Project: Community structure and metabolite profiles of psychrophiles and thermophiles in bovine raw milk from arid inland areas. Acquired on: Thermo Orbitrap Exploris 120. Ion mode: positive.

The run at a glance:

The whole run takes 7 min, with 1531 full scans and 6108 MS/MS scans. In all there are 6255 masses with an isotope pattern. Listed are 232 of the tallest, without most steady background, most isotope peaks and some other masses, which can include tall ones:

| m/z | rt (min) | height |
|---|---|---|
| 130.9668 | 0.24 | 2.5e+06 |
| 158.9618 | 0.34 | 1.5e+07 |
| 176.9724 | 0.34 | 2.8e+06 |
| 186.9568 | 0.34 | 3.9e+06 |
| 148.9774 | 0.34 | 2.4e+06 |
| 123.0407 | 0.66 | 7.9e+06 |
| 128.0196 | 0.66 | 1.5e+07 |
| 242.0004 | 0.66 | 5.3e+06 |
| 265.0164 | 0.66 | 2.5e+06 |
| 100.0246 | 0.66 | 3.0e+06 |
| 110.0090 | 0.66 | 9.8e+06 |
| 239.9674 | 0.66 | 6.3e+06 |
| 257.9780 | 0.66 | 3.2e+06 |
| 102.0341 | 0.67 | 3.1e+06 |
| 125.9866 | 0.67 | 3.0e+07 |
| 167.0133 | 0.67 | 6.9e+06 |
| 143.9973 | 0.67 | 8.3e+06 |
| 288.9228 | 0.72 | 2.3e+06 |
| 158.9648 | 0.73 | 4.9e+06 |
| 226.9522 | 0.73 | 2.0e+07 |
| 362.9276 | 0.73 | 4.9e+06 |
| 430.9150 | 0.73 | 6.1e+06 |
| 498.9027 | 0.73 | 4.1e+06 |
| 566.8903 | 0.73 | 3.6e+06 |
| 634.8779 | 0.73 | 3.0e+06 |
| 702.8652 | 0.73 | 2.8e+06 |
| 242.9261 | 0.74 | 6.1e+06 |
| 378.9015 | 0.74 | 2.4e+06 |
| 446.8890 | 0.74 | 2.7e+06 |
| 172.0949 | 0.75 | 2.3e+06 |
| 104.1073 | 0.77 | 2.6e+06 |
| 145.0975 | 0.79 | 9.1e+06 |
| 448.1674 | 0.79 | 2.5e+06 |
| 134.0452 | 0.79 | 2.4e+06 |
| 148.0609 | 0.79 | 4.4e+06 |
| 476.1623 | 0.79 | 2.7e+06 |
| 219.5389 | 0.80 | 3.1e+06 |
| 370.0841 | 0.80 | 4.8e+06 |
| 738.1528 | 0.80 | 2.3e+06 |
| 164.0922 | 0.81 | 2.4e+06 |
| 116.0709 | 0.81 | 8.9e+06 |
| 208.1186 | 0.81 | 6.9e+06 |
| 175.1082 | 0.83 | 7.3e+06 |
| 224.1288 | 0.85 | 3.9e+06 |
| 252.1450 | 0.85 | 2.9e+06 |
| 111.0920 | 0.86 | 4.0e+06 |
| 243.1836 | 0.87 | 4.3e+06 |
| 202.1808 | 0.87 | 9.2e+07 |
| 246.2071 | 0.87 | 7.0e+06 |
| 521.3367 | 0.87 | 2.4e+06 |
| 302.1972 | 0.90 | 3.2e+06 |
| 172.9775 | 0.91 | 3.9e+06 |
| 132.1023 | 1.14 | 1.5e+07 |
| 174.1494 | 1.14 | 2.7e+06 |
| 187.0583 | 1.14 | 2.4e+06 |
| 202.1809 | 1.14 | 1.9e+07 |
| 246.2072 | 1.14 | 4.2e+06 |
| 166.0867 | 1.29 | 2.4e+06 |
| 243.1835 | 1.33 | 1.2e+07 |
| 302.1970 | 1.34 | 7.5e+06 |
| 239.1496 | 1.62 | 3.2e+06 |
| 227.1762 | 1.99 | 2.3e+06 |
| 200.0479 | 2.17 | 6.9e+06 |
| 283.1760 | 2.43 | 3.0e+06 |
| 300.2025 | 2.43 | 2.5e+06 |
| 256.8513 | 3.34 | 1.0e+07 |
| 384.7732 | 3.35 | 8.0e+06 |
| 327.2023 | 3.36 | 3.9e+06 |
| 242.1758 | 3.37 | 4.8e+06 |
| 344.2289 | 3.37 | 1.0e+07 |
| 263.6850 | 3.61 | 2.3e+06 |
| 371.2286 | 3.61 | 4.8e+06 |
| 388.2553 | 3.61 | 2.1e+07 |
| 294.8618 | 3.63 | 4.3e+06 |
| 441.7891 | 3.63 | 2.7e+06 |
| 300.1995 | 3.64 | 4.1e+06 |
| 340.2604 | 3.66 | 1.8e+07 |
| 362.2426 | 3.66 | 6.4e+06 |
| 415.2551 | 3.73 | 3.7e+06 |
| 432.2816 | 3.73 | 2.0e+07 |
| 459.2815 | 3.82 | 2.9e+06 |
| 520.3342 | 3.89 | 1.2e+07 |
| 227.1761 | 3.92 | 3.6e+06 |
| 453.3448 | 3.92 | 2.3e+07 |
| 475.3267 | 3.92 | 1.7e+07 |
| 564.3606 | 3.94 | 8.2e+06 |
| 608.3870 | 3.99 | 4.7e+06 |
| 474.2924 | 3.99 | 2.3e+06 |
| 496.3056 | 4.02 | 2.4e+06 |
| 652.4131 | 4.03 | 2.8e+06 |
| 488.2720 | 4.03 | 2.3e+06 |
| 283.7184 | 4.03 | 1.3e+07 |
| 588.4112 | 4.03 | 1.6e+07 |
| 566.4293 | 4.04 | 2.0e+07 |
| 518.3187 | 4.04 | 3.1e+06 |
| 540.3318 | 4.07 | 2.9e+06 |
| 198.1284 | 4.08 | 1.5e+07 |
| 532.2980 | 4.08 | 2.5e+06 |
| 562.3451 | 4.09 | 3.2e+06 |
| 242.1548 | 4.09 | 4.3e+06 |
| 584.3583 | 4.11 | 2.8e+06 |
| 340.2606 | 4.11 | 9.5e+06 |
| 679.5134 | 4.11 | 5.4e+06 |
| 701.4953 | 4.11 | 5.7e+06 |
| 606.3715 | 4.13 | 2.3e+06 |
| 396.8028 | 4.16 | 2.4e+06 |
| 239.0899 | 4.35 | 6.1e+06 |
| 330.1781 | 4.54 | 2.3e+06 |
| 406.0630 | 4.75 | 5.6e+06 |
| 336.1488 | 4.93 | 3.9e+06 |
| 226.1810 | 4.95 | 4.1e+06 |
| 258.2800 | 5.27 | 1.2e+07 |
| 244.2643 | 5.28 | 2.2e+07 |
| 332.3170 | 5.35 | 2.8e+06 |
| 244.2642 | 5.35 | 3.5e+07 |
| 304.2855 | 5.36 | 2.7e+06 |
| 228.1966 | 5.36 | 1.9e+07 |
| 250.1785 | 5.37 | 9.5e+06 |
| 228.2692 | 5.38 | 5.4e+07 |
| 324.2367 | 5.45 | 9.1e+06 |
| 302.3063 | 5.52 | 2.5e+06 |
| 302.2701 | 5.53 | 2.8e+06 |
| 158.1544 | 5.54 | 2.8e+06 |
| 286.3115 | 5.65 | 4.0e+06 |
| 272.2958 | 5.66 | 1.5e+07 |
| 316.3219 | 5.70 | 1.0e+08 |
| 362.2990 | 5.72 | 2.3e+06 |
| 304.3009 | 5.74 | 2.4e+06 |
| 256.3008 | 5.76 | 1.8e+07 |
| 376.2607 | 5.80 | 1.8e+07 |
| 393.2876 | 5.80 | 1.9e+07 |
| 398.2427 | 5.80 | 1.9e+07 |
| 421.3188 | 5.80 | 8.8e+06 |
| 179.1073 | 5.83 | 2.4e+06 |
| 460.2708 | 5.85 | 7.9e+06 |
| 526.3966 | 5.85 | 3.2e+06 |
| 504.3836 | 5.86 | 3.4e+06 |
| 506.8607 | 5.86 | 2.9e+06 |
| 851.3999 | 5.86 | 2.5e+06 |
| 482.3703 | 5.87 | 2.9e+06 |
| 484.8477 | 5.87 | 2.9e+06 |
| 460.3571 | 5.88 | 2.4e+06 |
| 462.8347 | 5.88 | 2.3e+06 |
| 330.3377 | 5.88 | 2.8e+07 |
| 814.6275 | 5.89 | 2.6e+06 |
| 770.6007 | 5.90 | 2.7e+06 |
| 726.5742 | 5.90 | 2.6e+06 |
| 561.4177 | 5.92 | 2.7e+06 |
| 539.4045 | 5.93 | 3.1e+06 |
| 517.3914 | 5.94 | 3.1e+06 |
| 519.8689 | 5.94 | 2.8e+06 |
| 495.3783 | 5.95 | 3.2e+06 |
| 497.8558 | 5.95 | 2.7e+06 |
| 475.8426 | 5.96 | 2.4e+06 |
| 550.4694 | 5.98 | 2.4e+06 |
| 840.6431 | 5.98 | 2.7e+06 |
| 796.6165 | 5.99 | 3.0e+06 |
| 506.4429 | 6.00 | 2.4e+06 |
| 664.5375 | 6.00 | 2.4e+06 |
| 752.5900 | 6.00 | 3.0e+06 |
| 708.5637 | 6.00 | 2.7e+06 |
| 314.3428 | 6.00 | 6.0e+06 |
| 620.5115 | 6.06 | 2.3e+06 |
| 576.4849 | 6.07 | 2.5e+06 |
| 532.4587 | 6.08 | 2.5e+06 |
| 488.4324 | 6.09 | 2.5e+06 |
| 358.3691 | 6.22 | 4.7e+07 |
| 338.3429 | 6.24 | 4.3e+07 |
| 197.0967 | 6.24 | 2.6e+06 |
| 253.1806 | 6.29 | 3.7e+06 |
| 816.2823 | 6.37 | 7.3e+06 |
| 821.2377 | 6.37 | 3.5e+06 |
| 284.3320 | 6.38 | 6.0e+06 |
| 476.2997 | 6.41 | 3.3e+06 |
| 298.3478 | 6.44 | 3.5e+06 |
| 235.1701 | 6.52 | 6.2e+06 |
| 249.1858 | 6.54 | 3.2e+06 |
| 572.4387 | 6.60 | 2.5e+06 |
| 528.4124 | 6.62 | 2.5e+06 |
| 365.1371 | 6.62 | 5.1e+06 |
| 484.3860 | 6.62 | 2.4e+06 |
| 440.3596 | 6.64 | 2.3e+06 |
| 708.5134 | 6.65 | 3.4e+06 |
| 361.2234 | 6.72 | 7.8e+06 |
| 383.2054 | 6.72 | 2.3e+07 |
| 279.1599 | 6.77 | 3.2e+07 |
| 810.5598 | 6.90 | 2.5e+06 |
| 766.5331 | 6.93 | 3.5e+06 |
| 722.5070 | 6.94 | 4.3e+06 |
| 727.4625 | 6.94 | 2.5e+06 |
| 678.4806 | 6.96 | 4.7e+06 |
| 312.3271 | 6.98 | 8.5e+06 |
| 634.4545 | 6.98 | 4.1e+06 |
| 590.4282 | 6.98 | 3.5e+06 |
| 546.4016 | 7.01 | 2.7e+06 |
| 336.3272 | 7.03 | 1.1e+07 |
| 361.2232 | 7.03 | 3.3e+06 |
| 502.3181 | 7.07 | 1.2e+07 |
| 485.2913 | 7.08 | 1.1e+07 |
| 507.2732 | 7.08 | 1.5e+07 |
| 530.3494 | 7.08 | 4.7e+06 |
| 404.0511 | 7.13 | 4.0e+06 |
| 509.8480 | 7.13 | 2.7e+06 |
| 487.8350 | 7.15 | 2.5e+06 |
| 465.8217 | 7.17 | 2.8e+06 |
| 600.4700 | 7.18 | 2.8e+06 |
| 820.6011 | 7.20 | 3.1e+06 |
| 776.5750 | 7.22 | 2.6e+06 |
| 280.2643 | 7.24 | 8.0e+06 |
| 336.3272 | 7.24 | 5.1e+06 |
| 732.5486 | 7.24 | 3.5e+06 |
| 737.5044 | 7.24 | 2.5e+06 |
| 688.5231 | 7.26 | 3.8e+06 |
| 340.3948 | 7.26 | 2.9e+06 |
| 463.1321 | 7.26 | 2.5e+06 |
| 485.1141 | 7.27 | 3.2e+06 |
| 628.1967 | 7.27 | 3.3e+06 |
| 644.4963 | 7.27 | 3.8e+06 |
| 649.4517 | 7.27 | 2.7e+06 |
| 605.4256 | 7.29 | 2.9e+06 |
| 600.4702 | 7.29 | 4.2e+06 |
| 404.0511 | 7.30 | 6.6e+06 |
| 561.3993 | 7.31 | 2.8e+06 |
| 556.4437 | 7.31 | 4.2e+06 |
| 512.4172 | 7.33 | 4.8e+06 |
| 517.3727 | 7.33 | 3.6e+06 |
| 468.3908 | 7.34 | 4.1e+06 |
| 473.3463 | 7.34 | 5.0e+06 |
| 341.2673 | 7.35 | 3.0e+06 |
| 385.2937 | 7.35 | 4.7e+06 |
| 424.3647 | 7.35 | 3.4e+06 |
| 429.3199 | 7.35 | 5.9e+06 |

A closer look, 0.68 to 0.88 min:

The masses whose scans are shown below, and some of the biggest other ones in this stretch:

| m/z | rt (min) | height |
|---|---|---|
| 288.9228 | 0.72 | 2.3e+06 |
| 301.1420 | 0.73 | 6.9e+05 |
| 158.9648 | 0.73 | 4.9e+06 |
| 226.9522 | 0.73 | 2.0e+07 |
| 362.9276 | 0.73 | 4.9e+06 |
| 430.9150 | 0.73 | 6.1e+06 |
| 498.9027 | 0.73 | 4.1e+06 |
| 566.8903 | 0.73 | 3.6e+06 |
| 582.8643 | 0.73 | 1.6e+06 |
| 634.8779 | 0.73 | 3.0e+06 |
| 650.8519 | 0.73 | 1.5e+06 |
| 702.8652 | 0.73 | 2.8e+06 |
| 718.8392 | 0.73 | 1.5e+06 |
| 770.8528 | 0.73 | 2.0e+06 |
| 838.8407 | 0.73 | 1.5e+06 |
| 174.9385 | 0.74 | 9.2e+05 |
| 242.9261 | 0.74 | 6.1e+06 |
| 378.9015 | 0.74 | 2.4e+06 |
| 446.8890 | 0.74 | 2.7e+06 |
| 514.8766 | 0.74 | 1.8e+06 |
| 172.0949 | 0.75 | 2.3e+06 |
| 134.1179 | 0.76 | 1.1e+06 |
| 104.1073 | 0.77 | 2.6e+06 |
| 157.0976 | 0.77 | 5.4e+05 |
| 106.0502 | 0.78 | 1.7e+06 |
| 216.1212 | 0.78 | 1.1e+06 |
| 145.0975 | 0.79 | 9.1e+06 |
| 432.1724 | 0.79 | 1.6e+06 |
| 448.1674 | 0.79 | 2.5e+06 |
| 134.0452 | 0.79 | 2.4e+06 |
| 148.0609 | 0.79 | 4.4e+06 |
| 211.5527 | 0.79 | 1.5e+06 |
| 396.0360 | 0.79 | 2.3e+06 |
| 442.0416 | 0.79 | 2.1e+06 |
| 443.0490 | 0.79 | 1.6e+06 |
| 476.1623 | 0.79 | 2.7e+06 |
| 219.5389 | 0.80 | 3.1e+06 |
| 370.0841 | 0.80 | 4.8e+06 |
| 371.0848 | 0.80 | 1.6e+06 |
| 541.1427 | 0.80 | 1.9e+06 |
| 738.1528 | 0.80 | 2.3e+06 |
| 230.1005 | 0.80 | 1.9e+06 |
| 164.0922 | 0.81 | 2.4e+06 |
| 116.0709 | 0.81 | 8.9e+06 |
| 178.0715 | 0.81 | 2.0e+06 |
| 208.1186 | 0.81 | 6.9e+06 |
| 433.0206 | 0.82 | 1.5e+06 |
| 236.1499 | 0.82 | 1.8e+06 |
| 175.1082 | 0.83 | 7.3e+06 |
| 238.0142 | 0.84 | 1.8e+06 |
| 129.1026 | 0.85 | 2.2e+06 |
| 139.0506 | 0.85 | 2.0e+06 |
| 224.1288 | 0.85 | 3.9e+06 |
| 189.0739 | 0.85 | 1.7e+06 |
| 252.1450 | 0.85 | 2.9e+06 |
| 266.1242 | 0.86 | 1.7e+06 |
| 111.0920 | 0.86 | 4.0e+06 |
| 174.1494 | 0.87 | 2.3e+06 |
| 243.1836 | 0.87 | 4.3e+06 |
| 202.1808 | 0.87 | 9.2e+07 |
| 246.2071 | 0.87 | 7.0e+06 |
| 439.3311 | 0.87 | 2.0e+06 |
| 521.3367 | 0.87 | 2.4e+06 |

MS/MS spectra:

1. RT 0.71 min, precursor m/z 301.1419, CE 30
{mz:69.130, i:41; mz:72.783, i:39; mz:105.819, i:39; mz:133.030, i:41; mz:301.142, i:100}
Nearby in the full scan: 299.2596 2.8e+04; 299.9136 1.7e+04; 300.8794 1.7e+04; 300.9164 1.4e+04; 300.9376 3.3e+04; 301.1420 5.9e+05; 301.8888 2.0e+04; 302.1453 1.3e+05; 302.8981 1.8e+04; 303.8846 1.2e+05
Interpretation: Composition C16H22NaO4+; not identified further. This ion alone may not settle the call.

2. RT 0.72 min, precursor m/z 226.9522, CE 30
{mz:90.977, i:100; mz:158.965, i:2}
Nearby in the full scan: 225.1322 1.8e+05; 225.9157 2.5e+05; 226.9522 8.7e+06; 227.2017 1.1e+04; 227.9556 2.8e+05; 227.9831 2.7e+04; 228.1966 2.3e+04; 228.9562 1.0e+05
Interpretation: Reads as salt cluster ion. Estimated probability 0.97.

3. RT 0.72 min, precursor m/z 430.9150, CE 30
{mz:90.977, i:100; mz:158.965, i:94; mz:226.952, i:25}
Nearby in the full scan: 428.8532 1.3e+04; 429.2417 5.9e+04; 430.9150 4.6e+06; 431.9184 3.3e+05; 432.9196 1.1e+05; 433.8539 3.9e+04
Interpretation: Reads as salt cluster ion. Estimated probability 0.84.

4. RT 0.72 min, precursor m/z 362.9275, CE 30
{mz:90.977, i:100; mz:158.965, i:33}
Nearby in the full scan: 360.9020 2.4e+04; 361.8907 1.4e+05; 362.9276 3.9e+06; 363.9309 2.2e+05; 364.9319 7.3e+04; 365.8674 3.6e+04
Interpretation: Reads as salt cluster ion. Estimated probability 0.94.

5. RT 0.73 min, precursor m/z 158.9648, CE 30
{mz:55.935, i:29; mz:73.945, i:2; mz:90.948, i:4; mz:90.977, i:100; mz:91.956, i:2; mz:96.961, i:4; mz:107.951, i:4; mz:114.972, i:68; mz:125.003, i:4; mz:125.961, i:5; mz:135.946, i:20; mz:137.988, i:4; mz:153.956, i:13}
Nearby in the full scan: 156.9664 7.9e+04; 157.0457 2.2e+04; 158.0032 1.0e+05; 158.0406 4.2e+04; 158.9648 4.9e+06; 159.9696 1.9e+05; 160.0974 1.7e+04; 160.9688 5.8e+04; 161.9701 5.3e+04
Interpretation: Reads as salt cluster ion. Estimated probability 0.80.

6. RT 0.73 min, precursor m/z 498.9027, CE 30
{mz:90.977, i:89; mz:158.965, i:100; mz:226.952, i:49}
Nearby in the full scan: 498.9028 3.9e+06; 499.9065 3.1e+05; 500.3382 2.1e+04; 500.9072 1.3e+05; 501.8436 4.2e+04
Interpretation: Reads as salt cluster ion. Estimated probability 0.96.

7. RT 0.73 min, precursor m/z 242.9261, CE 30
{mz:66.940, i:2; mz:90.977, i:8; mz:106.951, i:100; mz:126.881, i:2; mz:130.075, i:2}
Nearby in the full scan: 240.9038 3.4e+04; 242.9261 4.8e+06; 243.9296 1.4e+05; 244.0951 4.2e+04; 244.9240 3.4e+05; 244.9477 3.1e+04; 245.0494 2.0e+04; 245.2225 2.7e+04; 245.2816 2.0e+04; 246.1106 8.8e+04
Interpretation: Reads as inorganic or metal-containing ion. Estimated probability 0.65.

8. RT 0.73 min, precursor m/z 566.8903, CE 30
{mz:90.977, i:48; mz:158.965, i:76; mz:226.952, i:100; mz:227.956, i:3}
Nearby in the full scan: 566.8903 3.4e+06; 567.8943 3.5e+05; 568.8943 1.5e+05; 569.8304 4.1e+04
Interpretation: Reads as salt cluster ion. Estimated probability 0.80.

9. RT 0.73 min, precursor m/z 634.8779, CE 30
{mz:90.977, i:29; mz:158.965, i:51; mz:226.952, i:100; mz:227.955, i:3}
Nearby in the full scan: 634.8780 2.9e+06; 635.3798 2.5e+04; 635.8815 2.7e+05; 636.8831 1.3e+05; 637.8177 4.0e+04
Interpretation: Reads as salt cluster ion. Estimated probability 0.80.

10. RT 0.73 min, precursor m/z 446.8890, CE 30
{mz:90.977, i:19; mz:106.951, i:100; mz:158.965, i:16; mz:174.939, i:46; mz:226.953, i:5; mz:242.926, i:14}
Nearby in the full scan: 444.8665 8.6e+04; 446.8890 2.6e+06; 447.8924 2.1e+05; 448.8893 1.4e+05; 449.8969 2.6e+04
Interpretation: Reads as inorganic or metal-containing ion. Estimated probability 0.80.

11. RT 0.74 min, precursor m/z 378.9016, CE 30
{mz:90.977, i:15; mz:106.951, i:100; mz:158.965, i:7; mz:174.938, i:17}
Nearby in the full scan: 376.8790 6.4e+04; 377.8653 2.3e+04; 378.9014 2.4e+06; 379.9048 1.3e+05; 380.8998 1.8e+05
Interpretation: Reads as inorganic or metal-containing ion. Estimated probability 0.80.

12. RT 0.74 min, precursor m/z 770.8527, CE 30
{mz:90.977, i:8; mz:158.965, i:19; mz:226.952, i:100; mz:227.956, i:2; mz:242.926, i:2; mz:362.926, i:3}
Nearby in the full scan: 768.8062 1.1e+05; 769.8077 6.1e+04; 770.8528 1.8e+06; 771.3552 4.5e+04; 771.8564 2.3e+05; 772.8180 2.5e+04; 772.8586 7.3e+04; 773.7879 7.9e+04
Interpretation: Reads as salt cluster ion. This scan alone may not settle the call. Estimated probability 0.88.

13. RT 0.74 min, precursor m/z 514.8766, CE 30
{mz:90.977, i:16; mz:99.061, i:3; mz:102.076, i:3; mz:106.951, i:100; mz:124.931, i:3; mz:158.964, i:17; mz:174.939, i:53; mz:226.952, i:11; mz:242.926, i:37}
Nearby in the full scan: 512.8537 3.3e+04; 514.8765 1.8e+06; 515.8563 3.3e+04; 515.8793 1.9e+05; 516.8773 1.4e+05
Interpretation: Reads as inorganic or metal-containing ion. Estimated probability 0.80.

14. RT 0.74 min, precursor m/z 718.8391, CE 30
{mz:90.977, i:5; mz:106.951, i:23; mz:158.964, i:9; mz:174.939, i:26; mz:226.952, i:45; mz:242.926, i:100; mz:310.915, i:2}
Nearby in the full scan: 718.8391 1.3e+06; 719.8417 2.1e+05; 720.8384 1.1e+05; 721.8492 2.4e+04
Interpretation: Likely salt cluster ion: C10H10O20Na10K+. Estimated probability 0.83.

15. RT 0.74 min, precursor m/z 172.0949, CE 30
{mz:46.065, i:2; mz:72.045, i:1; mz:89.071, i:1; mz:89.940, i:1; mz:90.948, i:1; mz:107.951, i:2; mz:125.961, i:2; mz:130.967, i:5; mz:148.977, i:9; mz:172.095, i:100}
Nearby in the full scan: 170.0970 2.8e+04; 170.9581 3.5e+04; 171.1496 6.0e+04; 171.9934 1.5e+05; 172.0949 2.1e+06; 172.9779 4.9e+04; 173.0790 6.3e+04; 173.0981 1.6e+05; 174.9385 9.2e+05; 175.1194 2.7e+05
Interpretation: Composition C6H15NNaO3+; not identified further. This ion alone may not settle the call.

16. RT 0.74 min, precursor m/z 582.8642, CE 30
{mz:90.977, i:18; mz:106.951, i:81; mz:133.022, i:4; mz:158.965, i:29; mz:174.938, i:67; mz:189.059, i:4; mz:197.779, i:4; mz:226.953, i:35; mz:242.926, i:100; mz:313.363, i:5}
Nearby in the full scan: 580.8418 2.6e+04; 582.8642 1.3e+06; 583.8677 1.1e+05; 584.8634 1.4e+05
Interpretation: Reads as inorganic or metal-containing ion. Estimated probability 0.80.

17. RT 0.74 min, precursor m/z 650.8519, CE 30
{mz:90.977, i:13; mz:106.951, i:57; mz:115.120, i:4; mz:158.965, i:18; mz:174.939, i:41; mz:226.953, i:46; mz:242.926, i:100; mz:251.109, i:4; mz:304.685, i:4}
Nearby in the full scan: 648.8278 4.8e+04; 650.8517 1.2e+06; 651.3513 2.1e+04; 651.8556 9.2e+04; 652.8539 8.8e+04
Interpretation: Reads as inorganic or metal-containing ion. Estimated probability 0.80.

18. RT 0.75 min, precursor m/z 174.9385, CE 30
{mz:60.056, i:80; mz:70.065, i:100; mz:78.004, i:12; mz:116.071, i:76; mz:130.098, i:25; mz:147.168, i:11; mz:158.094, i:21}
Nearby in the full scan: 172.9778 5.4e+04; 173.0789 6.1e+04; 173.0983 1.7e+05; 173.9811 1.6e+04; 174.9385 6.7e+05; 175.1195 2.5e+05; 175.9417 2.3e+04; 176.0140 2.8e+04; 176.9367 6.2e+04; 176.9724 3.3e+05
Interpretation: Unknown.

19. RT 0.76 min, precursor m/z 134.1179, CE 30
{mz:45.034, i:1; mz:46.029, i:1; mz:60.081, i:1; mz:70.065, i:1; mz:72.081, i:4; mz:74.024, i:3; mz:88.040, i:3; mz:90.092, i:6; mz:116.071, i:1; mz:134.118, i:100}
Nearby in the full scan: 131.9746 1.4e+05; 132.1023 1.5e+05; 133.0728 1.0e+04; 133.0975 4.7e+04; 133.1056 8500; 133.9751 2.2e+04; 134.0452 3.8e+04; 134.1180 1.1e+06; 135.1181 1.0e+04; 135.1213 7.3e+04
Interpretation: Tentatively bis(2-hydroxyethyl)-dimethylazanium, C[N+](C)(CCO)CCO (C6H16NO2, [M]+). Estimated probability 0.52.
Peak formulas, by exact mass: 45.034 C2H5O+ loss of C4H11NO; 46.029 CH4NO+ loss of C5H12O; 60.081 C3H10N+ loss of C3H6O2; 70.065 C4H8N+; 72.081 C4H10N+ loss of C2H6O2; 90.092 C4H12NO+ loss of C2H4O; 134.118 precursor
Chance of each structure for C6H16NO2 [M]+: bis(2-hydroxyethyl)-dimethylazanium, C[N+](C)(CCO)CCO (52%); something else (48%)

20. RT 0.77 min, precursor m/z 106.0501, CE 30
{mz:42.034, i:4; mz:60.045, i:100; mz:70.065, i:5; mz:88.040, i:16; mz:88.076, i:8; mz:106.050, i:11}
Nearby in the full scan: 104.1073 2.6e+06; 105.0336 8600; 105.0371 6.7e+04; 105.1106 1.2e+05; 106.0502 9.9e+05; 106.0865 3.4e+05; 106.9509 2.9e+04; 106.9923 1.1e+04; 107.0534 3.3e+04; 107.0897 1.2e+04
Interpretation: Composition C3H8NO3+; not identified further. Estimated probability 1.00.
Peak formulas, by exact mass: 42.034 C2H4N+ loss of CH2O2 + H2O; 60.045 C2H6NO+ loss of CH2O2; 88.040 C3H6NO2+ loss of H2O; 106.050 precursor

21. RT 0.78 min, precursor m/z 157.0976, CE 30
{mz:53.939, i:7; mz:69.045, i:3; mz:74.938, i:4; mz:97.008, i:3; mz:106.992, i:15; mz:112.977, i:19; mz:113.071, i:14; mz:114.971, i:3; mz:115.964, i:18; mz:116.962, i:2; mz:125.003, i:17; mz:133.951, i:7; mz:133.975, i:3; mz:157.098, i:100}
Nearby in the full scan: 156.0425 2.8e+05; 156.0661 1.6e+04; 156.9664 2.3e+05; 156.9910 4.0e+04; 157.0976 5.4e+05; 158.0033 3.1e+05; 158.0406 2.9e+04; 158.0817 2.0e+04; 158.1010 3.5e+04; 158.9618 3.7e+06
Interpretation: Composition C7H13N2O2+; not identified further. This ion alone may not settle the call.

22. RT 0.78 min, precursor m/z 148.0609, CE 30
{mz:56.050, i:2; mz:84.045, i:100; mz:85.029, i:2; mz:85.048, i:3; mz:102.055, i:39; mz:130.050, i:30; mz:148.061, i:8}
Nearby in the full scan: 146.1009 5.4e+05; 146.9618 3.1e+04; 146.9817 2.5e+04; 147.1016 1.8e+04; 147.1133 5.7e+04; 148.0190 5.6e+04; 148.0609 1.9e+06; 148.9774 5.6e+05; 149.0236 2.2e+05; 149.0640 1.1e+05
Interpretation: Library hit: glutamic acid; C5H9NO4; [M+H]+; NC(CCC(=O)O)C(=O)O.
Peak formulas, by exact mass: 56.050 C3H6N+ loss of C2H4O4; 84.045 C4H6NO+ loss of CH2O2 + H2O; 85.029 C4H5O2+ loss of CH5NO2; 102.055 C4H8NO2+ loss of CH2O2; 130.050 C5H8NO3+ loss of H2O; 148.061 precursor

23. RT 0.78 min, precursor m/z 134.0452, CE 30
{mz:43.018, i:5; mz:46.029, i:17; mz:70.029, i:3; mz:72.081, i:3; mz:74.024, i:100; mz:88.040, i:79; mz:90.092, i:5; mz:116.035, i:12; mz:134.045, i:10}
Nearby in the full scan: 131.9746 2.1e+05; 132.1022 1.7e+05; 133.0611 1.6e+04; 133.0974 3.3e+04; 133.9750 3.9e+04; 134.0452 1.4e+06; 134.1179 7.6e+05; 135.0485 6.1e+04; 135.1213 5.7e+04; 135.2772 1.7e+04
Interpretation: Aspartic acid, C4H7NO4, [M+H]+, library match (level 2). SMILES NC(CC(=O)O)C(=O)O.
Peak formulas, by exact mass: 43.018 C2H3O+ loss of C2H5NO3; 46.029 CH4NO+ loss of C3H4O3; 70.029 C3H4NO+ loss of CH2O2 + H2O; 74.024 C2H4NO2+ loss of C2H4O2; 88.040 C3H6NO2+ loss of CH2O2; 116.035 C4H6NO3+ loss of H2O; 134.045 precursor

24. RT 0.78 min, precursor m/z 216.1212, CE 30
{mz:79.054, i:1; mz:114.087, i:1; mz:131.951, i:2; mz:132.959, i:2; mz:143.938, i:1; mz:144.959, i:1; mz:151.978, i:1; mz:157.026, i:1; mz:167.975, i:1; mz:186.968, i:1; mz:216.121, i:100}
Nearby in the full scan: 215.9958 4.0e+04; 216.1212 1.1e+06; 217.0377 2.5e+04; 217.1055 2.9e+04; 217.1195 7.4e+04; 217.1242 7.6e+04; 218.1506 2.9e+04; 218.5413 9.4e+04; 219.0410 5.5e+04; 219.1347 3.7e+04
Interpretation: Composition C8H19NNaO4+; not identified further. This ion alone may not settle the call.

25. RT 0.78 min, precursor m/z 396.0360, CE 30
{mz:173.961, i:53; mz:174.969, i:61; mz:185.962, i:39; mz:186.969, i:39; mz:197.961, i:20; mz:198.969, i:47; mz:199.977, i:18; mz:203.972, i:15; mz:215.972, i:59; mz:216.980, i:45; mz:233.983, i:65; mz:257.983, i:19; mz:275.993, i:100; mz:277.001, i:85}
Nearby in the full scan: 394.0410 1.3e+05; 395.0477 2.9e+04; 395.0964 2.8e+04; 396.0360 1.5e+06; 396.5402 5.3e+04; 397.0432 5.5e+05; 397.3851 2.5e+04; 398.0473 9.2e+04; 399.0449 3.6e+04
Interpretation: Reads as inorganic or metal-containing ion. Estimated probability 0.80.

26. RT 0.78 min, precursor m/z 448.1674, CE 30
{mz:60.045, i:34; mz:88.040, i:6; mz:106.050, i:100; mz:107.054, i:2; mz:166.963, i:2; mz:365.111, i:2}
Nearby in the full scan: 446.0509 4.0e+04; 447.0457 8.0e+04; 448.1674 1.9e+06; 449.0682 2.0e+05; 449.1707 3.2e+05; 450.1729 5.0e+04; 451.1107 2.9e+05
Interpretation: Candidate ion formulas, none certain: C15H30NO14+, score 0.86. Fragments with one fitting formula: 106.050 C3H8NO3+, 88.040 C3H6NO2+, 60.045 C2H6NO+.

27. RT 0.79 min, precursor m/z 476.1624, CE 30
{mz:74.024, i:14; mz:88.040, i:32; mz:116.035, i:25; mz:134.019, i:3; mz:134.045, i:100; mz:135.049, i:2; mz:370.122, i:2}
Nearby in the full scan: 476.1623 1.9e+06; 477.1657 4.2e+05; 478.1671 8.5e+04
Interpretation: Fragments with one fitting formula: 116.035 C4H6NO3+, 88.040 C3H6NO2+, 74.024 C2H4NO2+.

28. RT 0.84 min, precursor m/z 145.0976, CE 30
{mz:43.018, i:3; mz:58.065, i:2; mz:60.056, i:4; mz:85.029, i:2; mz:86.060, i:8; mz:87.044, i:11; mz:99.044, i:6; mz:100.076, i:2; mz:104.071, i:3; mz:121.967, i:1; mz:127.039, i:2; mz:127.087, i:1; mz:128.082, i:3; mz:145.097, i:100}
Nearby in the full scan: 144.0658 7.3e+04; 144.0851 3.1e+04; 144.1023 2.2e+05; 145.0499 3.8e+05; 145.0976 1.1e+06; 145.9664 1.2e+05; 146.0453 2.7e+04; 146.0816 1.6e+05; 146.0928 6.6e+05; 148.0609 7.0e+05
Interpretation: C6H13N2O2+; most likely C6H12N2O2 as [M+H]+. No structure assigned. Estimated probability 0.84.
Peak formulas, by exact mass: 43.018 C2H3O+; 58.065 C3H8N+ loss of C3H5NO2; 85.029 C4H5O2+ loss of C2H8N2; 86.060 C4H8NO+ loss of C2H5NO; 87.044 C4H7O2+ loss of C2H6N2; 99.044 C5H7O2+ loss of CH6N2; 100.076 C5H10NO+ loss of CH3NO; 104.071 C4H10NO2+ loss of C2H3N; 127.087 C6H11N2O+ loss of H2O; 145.097 precursor

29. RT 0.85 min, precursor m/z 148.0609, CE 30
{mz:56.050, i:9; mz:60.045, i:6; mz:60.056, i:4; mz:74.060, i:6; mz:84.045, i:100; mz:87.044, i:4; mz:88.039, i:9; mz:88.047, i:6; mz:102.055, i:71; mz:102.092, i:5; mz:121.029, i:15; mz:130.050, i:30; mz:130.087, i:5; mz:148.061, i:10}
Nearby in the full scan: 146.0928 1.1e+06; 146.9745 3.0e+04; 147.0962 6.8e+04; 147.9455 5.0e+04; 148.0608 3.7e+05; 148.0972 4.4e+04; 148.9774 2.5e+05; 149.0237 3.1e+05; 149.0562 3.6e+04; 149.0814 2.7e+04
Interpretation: Tentative: glutamic acid (C5H9NO4, [M+H]+), NC(CCC(=O)O)C(=O)O, or a close isomer.
Peak formulas, by exact mass: 56.050 C3H6N+ loss of C2H4O4; 84.045 C4H6NO+ loss of CH2O2 + H2O; 102.055 C4H8NO2+ loss of CH2O2; 130.050 C5H8NO3+ loss of H2O; 148.061 precursor

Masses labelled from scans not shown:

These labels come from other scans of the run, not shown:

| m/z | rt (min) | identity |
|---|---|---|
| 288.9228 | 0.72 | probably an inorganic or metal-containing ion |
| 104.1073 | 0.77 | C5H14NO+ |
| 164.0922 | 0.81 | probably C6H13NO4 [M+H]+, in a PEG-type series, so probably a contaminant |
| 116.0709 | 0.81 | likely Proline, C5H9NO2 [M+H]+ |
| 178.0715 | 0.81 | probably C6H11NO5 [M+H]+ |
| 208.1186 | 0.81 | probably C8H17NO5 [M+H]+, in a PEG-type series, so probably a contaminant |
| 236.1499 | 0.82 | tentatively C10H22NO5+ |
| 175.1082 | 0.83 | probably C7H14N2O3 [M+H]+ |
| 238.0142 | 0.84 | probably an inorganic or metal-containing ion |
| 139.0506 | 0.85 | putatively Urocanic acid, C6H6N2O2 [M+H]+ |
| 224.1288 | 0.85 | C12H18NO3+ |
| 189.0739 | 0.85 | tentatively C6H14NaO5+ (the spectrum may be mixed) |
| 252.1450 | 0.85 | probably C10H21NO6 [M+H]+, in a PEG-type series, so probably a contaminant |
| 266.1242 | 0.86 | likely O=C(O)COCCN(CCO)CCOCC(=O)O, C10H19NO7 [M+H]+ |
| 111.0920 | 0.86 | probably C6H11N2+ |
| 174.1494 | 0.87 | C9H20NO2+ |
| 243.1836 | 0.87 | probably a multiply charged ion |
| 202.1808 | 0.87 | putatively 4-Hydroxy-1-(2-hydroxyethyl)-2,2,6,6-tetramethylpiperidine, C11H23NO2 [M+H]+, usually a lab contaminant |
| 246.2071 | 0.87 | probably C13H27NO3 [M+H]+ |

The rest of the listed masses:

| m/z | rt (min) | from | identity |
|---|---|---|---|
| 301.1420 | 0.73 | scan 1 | probably C16H22NaO4+ |
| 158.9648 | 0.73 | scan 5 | probably a salt cluster ion |
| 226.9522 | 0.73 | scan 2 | probably a salt cluster ion |
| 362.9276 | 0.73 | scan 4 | probably a salt cluster ion |
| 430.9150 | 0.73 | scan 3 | probably a salt cluster ion |
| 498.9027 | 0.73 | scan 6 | probably a salt cluster ion |
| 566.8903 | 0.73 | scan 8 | probably a salt cluster ion |
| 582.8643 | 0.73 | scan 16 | probably an inorganic or metal-containing ion |
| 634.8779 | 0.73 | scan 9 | probably a salt cluster ion |
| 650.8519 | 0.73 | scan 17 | probably an inorganic or metal-containing ion |
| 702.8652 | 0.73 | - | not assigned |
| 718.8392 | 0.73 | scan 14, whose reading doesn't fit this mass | not assigned |
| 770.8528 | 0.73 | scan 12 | probably a salt cluster ion |
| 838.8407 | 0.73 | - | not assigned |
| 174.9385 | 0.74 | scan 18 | not assigned |
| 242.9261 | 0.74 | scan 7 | probably an inorganic or metal-containing ion |
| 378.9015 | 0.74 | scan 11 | probably an inorganic or metal-containing ion |
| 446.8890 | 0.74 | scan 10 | probably an inorganic or metal-containing ion |
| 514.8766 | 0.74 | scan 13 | probably an inorganic or metal-containing ion |
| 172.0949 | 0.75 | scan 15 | probably C6H15NNaO3+ |
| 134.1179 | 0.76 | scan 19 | tentatively bis(2-hydroxyethyl)-dimethylazanium, C6H16NO2 [M]+, usually a lab contaminant |
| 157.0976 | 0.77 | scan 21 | probably C7H13N2O2+ |
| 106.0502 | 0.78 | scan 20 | C3H8NO3+ |
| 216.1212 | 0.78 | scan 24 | probably C8H19NNaO4+ |
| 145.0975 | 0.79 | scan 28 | probably C6H12N2O2 [M+H]+ |
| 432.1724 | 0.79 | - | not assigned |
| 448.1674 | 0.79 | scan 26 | not assigned |
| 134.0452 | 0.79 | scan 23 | putatively Aspartic acid, C4H7NO4 [M+H]+ |
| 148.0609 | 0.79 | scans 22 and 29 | putatively glutamic acid, C5H9NO4 [M+H]+ |
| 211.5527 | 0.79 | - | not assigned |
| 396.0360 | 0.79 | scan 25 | probably an inorganic or metal-containing ion |
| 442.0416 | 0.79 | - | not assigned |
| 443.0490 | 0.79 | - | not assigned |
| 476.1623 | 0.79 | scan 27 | not assigned |
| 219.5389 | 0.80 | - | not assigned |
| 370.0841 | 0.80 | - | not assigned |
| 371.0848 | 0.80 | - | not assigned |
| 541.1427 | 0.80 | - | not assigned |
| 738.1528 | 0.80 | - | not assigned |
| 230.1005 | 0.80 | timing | probably [M+Na]+ of the molecule that gives 208.1186 (C8H17NO5), in a PEG-type series, so probably a contaminant |
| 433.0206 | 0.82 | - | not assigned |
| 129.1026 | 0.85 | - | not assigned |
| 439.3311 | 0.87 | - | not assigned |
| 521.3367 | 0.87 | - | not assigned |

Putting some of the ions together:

- At 0.81 min, 2 masses probably come from one molecule, C8H17NO5, in a PEG-type series, so probably a contaminant: 208.1186 [M+H]+ and 230.1005 [M+Na]+.